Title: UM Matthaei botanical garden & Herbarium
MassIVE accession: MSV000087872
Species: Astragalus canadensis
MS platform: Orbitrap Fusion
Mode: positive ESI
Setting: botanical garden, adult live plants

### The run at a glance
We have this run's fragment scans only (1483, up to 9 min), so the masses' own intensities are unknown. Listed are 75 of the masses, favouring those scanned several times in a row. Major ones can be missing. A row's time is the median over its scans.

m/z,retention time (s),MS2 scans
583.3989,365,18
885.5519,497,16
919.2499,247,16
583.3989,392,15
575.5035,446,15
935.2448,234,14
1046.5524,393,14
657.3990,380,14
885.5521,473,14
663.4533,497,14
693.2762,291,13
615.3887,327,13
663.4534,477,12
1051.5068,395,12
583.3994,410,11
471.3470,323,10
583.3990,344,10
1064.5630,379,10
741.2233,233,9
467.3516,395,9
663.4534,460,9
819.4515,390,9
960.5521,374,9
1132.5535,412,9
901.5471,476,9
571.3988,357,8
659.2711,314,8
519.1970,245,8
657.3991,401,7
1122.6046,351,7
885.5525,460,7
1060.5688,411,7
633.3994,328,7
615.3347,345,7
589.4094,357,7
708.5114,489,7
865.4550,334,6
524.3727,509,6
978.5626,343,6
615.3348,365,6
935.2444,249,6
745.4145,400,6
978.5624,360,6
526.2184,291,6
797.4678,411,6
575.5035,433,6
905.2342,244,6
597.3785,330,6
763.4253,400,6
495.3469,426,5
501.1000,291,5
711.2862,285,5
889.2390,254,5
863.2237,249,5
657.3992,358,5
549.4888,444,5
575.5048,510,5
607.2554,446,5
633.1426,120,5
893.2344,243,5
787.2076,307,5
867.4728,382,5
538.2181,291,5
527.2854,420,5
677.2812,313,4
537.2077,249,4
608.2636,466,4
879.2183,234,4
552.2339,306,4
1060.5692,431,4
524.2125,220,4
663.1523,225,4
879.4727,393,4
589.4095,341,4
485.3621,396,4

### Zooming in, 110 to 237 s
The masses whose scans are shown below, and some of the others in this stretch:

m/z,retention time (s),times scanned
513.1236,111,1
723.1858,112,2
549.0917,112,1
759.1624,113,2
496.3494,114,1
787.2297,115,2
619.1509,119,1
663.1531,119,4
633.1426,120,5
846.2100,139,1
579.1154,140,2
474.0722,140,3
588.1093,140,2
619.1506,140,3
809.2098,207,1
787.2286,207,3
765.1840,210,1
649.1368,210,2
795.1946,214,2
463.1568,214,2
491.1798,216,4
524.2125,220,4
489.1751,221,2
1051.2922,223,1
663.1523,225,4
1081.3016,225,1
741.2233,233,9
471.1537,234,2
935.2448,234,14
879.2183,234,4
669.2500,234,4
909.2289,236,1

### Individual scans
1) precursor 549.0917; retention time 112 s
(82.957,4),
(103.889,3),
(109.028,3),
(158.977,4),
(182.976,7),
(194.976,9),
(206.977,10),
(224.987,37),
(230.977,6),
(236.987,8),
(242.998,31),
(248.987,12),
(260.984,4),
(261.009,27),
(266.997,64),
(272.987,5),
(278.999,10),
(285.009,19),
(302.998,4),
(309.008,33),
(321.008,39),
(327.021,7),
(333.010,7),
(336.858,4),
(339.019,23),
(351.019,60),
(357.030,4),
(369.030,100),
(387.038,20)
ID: Losses from the precursor: C6H10O5 to 387.038, C6H12O6 to 369.030, C12H20O10 to 224.987. Candidate ion formulas, none certain: C21H25O15S+ 0.27. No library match.

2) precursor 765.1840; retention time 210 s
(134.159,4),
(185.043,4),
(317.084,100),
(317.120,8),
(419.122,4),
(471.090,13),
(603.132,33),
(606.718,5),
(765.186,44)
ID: C32H38NaO20+; most likely C32H38O20 as [M+Na]+. No structure assigned.
Annotated peaks:
m/z 765.186 C32H38NaO20+ (precursor)
m/z 603.132 C26H28NaO15+
m/z 471.090 C21H20NaO11+
m/z 317.084 C11H18NaO9+
m/z 185.043 C6H10NaO5+
Ranked candidates for C32H38O20 [M+Na]+:
O=c1c(OC2OC(CO)C(O)C(O)C2OC2OCC(O)C(O)C2O)c(-c2ccc(O)cc2)oc2cc(OC3OC(CO)C(O)C(O)C3O)cc(O)c12 0.15
other 0.85

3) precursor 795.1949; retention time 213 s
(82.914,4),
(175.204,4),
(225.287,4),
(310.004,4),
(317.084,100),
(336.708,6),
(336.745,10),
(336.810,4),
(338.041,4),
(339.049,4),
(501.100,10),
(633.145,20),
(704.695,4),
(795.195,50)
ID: Composition C33H40NaO21+; not identified further. Likely class: Flavonoids.
Annotated peaks:
m/z 795.195 C33H40NaO21+ (precursor)
m/z 633.145 C27H30NaO16+
m/z 501.100 C22H22NaO12+
m/z 339.049 C16H12NaO7+
m/z 317.084 C11H18NaO9+

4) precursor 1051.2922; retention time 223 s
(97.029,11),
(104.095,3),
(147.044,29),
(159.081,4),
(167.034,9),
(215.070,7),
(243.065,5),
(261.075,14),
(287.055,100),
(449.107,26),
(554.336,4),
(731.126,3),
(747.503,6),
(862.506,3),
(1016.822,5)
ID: C47H55O27+; most likely C47H54O27 as [M+H]+. No structure assigned. Likely class: Flavonoids.
Annotated peaks:
m/z 449.107 C21H21O11+
m/z 287.055 C15H11O6+
m/z 261.075 C14H13O5+
m/z 243.065 C14H11O4+
m/z 167.034 C8H7O4+
m/z 159.081 C11H11O+
m/z 147.044 C9H7O2+
m/z 97.029 C5H5O2+

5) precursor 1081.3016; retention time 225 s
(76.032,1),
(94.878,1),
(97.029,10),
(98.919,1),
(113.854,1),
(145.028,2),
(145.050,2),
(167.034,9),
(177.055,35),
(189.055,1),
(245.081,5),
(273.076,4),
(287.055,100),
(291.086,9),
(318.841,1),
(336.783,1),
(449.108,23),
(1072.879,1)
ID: Composition C48H57O28+; not identified further.
Annotated peaks:
m/z 449.108 C21H21O11+
m/z 287.055 C15H11O6+
m/z 273.076 C15H13O5+
m/z 245.081 C14H13O4+
m/z 177.055 C10H9O3+
m/z 167.034 C8H7O4+
m/z 97.029 C5H5O2+

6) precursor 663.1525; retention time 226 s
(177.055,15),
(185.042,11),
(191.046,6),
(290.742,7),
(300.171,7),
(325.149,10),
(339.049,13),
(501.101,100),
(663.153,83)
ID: C28H32NaO17+; most likely C28H32O17 as [M+Na]+. No structure assigned. Likely class: Flavonoids.
Annotated peaks:
m/z 663.153 C28H32NaO17+ (precursor)
m/z 501.101 C22H22NaO12+
m/z 339.049 C16H12NaO7+
m/z 325.149 C13H25O9+
m/z 185.042 C6H10NaO5+
m/z 177.055 C10H9O3+
Ranked candidates for C28H32O17 [M+Na]+:
Isorhamnetin-3,7-di-O-glucoside, COc1cc(-c2oc3cc(OC4OC(CO)C(O)C(O)C4O)cc(O)c3c(=O)c2OC2OC(CO)C(O)C(O)C2O)ccc1O 0.18
COc1cc(-c2oc3cc(O)cc(O)c3c(=O)c2OC2OC(CO)C(O)C(O)C2O)ccc1OC1OC(CO)C(O)C(O)C1O 0.10
other 0.72

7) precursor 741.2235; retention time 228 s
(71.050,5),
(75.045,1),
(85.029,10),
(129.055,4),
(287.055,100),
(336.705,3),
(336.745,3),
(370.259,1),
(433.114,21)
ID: C33H41O19+; most likely C33H40O19 as [M+H]+. No structure assigned.
Annotated peaks:
m/z 433.114 C21H21O10+
m/z 287.055 C15H11O6+
m/z 129.055 C6H9O3+
m/z 85.029 C4H5O2+
m/z 71.050 C4H7O+
Ranked candidates for C33H40O19 [M+H]+:
Kaempferol-3-Glucoside-2''-Rhamnoside-7-Rhamnoside, CC1OC(Oc2cc(O)c3c(=O)c(OC4OC(CO)C(O)C(O)C4OC4OC(C)C(O)C(O)C4O)c(-c4ccc(O)cc4)oc3c2)C(O)C(O)C1O 0.16
CC1OC(Oc2cc(O)c3c(=O)c(OC4OC(C)C(O)C(O)C4OC4OC(CO)C(O)C(O)C4O)c(-c4ccc(O)cc4)oc3c2)C(O)C(O)C1O 0.10
CC1OC(Oc2c(-c3ccc(O)cc3)oc3cc(OC4OC(CO)C(O)C(O)C4OC4OC(C)C(O)C(O)C4O)cc(O)c3c2=O)C(O)C(O)C1O 0.09
CC1OC(Oc2cc(O)c3c(=O)c(OC4OC(C)C(OC5OC(CO)C(O)C(O)C5O)C(O)C4O)c(-c4ccc(O)cc4)oc3c2)C(O)C(O)C1O 0.08
other 0.57

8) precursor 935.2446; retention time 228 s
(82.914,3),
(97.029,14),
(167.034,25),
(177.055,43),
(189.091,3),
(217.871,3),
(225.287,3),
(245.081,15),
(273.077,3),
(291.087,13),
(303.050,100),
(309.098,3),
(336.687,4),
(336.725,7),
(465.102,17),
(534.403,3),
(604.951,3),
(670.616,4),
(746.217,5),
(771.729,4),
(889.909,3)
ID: Tentatively COc1cc(C=CC(=O)OC2C(OC3C(Oc4c(-c5ccc(O)c(O)c5)oc5cc(OC6OC(CO)C(O)C(O)C6O)cc(O)c5c4=O)OC(CO)C(O)C3O)OCC(O)C2O)ccc1O or a related isomer (C42H46O24, [M+H]+). Likely class: Flavonoids.
Annotated peaks:
m/z 465.102 C21H21O12+
m/z 303.050 C15H11O7+
m/z 291.087 C15H15O6+
m/z 245.081 C14H13O4+
m/z 177.055 C10H9O3+
m/z 167.034 C8H7O4+
m/z 97.029 C5H5O2+
Ranked candidates:
COc1cc(C=CC(=O)OC2C(OC3C(Oc4c(-c5ccc(O)c(O)c5)oc5cc(OC6OC(CO)C(O)C(O)C6O)cc(O)c5c4=O)OC(CO)C(O)C3O)OCC(O)C2O)ccc1O as [M+H]+ 0.08
COc1cc(C=CC(=O)OCC2OC(Oc3cc4c(OC5OC(CO)C(O)C(O)C5O)cc(O)cc4[o+]c3-c3cc(O)c(O)c(O)c3)C(OC3OCC(O)C(O)C3O)C(O)C2O)ccc1O as [M]+ 0.06
COc1cc(C=CC(=O)OCC2OC(OC3C(Oc4c(-c5ccc(O)c(O)c5)oc5cc(OC6OC(CO)C(O)C(O)C6O)cc(O)c5c4=O)OCC(O)C3O)C(O)C(O)C2O)ccc1O as [M+H]+ 0.03
other 0.83

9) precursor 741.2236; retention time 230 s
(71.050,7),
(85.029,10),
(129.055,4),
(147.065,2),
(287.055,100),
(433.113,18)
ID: C33H41O19+; most likely C33H40O19 as [M+H]+. No structure assigned. Likely class: Flavonoids.
Annotated peaks:
m/z 433.113 C21H21O10+
m/z 287.055 C15H11O6+
m/z 129.055 C6H9O3+
m/z 85.029 C4H5O2+
m/z 71.050 C4H7O+
Ranked candidates for C33H40O19 [M+H]+:
Kaempferol-3-Glucoside-2''-Rhamnoside-7-Rhamnoside, CC1OC(Oc2cc(O)c3c(=O)c(OC4OC(CO)C(O)C(O)C4OC4OC(C)C(O)C(O)C4O)c(-c4ccc(O)cc4)oc3c2)C(O)C(O)C1O 0.16
CC1OC(Oc2cc(O)c3c(=O)c(OC4OC(C)C(O)C(O)C4OC4OC(CO)C(O)C(O)C4O)c(-c4ccc(O)cc4)oc3c2)C(O)C(O)C1O 0.10
CC1OC(Oc2c(-c3ccc(O)cc3)oc3cc(OC4OC(CO)C(O)C(O)C4OC4OC(C)C(O)C(O)C4O)cc(O)c3c2=O)C(O)C(O)C1O 0.09
CC1OC(Oc2cc(O)c3c(=O)c(OC4OC(C)C(OC5OC(CO)C(O)C(O)C5O)C(O)C4O)c(-c4ccc(O)cc4)oc3c2)C(O)C(O)C1O 0.08
other 0.57

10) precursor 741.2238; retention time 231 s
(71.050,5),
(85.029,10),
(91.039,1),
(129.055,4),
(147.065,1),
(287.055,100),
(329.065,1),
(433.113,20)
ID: C33H41O19+; most likely C33H40O19 as [M+H]+. No structure assigned. Likely class: Flavonoids.
Annotated peaks:
m/z 433.113 C21H21O10+
m/z 287.055 C15H11O6+
m/z 129.055 C6H9O3+
m/z 85.029 C4H5O2+
m/z 71.050 C4H7O+
Ranked candidates for C33H40O19 [M+H]+:
Kaempferol-3-Glucoside-2''-Rhamnoside-7-Rhamnoside, CC1OC(Oc2cc(O)c3c(=O)c(OC4OC(CO)C(O)C(O)C4OC4OC(C)C(O)C(O)C4O)c(-c4ccc(O)cc4)oc3c2)C(O)C(O)C1O 0.16
CC1OC(Oc2cc(O)c3c(=O)c(OC4OC(C)C(O)C(O)C4OC4OC(CO)C(O)C(O)C4O)c(-c4ccc(O)cc4)oc3c2)C(O)C(O)C1O 0.10
CC1OC(Oc2c(-c3ccc(O)cc3)oc3cc(OC4OC(CO)C(O)C(O)C4OC4OC(C)C(O)C(O)C4O)cc(O)c3c2=O)C(O)C(O)C1O 0.09
CC1OC(Oc2cc(O)c3c(=O)c(OC4OC(C)C(OC5OC(CO)C(O)C(O)C5O)C(O)C4O)c(-c4ccc(O)cc4)oc3c2)C(O)C(O)C1O 0.08
other 0.57

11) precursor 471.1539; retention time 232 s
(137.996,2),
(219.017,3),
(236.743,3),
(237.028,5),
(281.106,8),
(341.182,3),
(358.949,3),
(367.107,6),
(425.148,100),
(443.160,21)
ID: Losses from the precursor: CO to 443.160, CH2O2 to 425.148. Formula: undetermined. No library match.

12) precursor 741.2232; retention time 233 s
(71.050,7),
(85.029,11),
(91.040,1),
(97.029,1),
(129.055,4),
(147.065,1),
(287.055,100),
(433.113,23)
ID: C33H41O19+; most likely C33H40O19 as [M+H]+. No structure assigned.
Annotated peaks:
m/z 433.113 C21H21O10+
m/z 287.055 C15H11O6+
m/z 129.055 C6H9O3+
m/z 85.029 C4H5O2+
m/z 71.050 C4H7O+
Ranked candidates for C33H40O19 [M+H]+:
Kaempferol-3-Glucoside-2''-Rhamnoside-7-Rhamnoside, CC1OC(Oc2cc(O)c3c(=O)c(OC4OC(CO)C(O)C(O)C4OC4OC(C)C(O)C(O)C4O)c(-c4ccc(O)cc4)oc3c2)C(O)C(O)C1O 0.16
CC1OC(Oc2cc(O)c3c(=O)c(OC4OC(C)C(O)C(O)C4OC4OC(CO)C(O)C(O)C4O)c(-c4ccc(O)cc4)oc3c2)C(O)C(O)C1O 0.10
CC1OC(Oc2c(-c3ccc(O)cc3)oc3cc(OC4OC(CO)C(O)C(O)C4OC4OC(C)C(O)C(O)C4O)cc(O)c3c2=O)C(O)C(O)C1O 0.09
CC1OC(Oc2cc(O)c3c(=O)c(OC4OC(C)C(OC5OC(CO)C(O)C(O)C5O)C(O)C4O)c(-c4ccc(O)cc4)oc3c2)C(O)C(O)C1O 0.08
other 0.57

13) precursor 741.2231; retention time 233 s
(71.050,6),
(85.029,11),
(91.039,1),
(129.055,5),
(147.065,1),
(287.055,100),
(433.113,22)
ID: C33H41O19+; most likely C33H40O19 as [M+H]+. No structure assigned. Likely class: Flavonoids.
Annotated peaks:
m/z 433.113 C21H21O10+
m/z 287.055 C15H11O6+
m/z 129.055 C6H9O3+
m/z 85.029 C4H5O2+
m/z 71.050 C4H7O+
Ranked candidates for C33H40O19 [M+H]+:
Kaempferol-3-Glucoside-2''-Rhamnoside-7-Rhamnoside, CC1OC(Oc2cc(O)c3c(=O)c(OC4OC(CO)C(O)C(O)C4OC4OC(C)C(O)C(O)C4O)c(-c4ccc(O)cc4)oc3c2)C(O)C(O)C1O 0.16
CC1OC(Oc2cc(O)c3c(=O)c(OC4OC(C)C(O)C(O)C4OC4OC(CO)C(O)C(O)C4O)c(-c4ccc(O)cc4)oc3c2)C(O)C(O)C1O 0.10
CC1OC(Oc2c(-c3ccc(O)cc3)oc3cc(OC4OC(CO)C(O)C(O)C4OC4OC(C)C(O)C(O)C4O)cc(O)c3c2=O)C(O)C(O)C1O 0.09
CC1OC(Oc2cc(O)c3c(=O)c(OC4OC(C)C(OC5OC(CO)C(O)C(O)C5O)C(O)C4O)c(-c4ccc(O)cc4)oc3c2)C(O)C(O)C1O 0.08
other 0.57

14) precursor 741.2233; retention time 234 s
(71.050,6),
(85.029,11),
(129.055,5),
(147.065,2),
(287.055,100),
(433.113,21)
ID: C33H41O19+; most likely C33H40O19 as [M+H]+. No structure assigned. Likely class: Flavonoids.
Annotated peaks:
m/z 433.113 C21H21O10+
m/z 287.055 C15H11O6+
m/z 129.055 C6H9O3+
m/z 85.029 C4H5O2+
m/z 71.050 C4H7O+
Ranked candidates for C33H40O19 [M+H]+:
Kaempferol-3-Glucoside-2''-Rhamnoside-7-Rhamnoside, CC1OC(Oc2cc(O)c3c(=O)c(OC4OC(CO)C(O)C(O)C4OC4OC(C)C(O)C(O)C4O)c(-c4ccc(O)cc4)oc3c2)C(O)C(O)C1O 0.16
CC1OC(Oc2cc(O)c3c(=O)c(OC4OC(C)C(O)C(O)C4OC4OC(CO)C(O)C(O)C4O)c(-c4ccc(O)cc4)oc3c2)C(O)C(O)C1O 0.10
CC1OC(Oc2c(-c3ccc(O)cc3)oc3cc(OC4OC(CO)C(O)C(O)C4OC4OC(C)C(O)C(O)C4O)cc(O)c3c2=O)C(O)C(O)C1O 0.09
CC1OC(Oc2cc(O)c3c(=O)c(OC4OC(C)C(OC5OC(CO)C(O)C(O)C5O)C(O)C4O)c(-c4ccc(O)cc4)oc3c2)C(O)C(O)C1O 0.08
other 0.57

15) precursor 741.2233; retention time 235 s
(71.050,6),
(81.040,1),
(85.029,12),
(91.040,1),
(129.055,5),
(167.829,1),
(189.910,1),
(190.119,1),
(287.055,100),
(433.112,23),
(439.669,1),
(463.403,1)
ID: C33H41O19+; most likely C33H40O19 as [M+H]+. No structure assigned. Likely class: Flavonoids.
Annotated peaks:
m/z 433.112 C21H21O10+
m/z 287.055 C15H11O6+
m/z 129.055 C6H9O3+
m/z 85.029 C4H5O2+
m/z 71.050 C4H7O+
Ranked candidates for C33H40O19 [M+H]+:
Kaempferol-3-Glucoside-2''-Rhamnoside-7-Rhamnoside, CC1OC(Oc2cc(O)c3c(=O)c(OC4OC(CO)C(O)C(O)C4OC4OC(C)C(O)C(O)C4O)c(-c4ccc(O)cc4)oc3c2)C(O)C(O)C1O 0.16
CC1OC(Oc2cc(O)c3c(=O)c(OC4OC(C)C(O)C(O)C4OC4OC(CO)C(O)C(O)C4O)c(-c4ccc(O)cc4)oc3c2)C(O)C(O)C1O 0.10
CC1OC(Oc2c(-c3ccc(O)cc3)oc3cc(OC4OC(CO)C(O)C(O)C4OC4OC(C)C(O)C(O)C4O)cc(O)c3c2=O)C(O)C(O)C1O 0.09
CC1OC(Oc2cc(O)c3c(=O)c(OC4OC(C)C(OC5OC(CO)C(O)C(O)C5O)C(O)C4O)c(-c4ccc(O)cc4)oc3c2)C(O)C(O)C1O 0.08
other 0.57

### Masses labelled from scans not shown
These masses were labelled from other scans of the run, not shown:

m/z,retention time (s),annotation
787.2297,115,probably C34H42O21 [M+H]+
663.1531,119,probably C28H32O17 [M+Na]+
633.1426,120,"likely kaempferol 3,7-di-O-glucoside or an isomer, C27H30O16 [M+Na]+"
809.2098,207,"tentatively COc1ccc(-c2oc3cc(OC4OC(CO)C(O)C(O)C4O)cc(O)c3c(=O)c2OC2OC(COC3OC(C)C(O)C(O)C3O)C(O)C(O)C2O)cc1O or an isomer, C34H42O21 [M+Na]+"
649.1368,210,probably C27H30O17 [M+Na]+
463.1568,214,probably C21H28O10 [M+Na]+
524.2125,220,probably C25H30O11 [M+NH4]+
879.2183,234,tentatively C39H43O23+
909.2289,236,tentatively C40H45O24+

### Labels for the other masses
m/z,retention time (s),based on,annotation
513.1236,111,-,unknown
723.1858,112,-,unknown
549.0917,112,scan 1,unknown
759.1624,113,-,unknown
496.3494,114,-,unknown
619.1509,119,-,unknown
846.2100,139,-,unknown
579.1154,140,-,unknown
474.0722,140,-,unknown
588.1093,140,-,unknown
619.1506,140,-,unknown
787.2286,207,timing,probably [M+H]+ of the molecule that gives 809.2098 (C34H42O21)
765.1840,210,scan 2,probably C32H38O20 [M+Na]+
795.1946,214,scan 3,C33H40NaO21+
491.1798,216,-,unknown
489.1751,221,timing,probably [M+H-H2O]+ of the molecule that gives 524.2125 (C25H30O11)
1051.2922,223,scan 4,probably C47H54O27 [M+H]+
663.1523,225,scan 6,probably C28H32O17 [M+Na]+
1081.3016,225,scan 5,C48H57O28+
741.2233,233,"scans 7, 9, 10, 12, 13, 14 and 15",probably C33H40O19 [M+H]+
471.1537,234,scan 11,unknown
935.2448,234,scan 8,"tentatively COc1cc(C=CC(=O)OC2C(OC3C(Oc4c(-c5ccc(O)c(O)c5)oc5cc(OC6OC(CO)C(O)C(O)C6O)cc(O)c5c4=O)OC(CO)C(O)C3O)OCC(O)C2O)ccc1O or an isomer, C42H46O24 [M+H]+"
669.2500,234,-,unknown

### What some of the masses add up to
- At 207 s, 2 masses probably come from one molecule, tentatively COc1ccc(-c2oc3cc(OC4OC(CO)C(O)C(O)C4O)cc(O)c3c(=O)c2OC2OC(COC3OC(C)C(O)C(O)C3O)C(O)C(O)C2O)cc1O or an isomer (C34H42O21): 809.2098 [M+Na]+ and 787.2286 [M+H]+.
- At 220 s, 2 masses probably come from one molecule, C25H30O11: 524.2125 [M+NH4]+ and 489.1751 [M+H-H2O]+.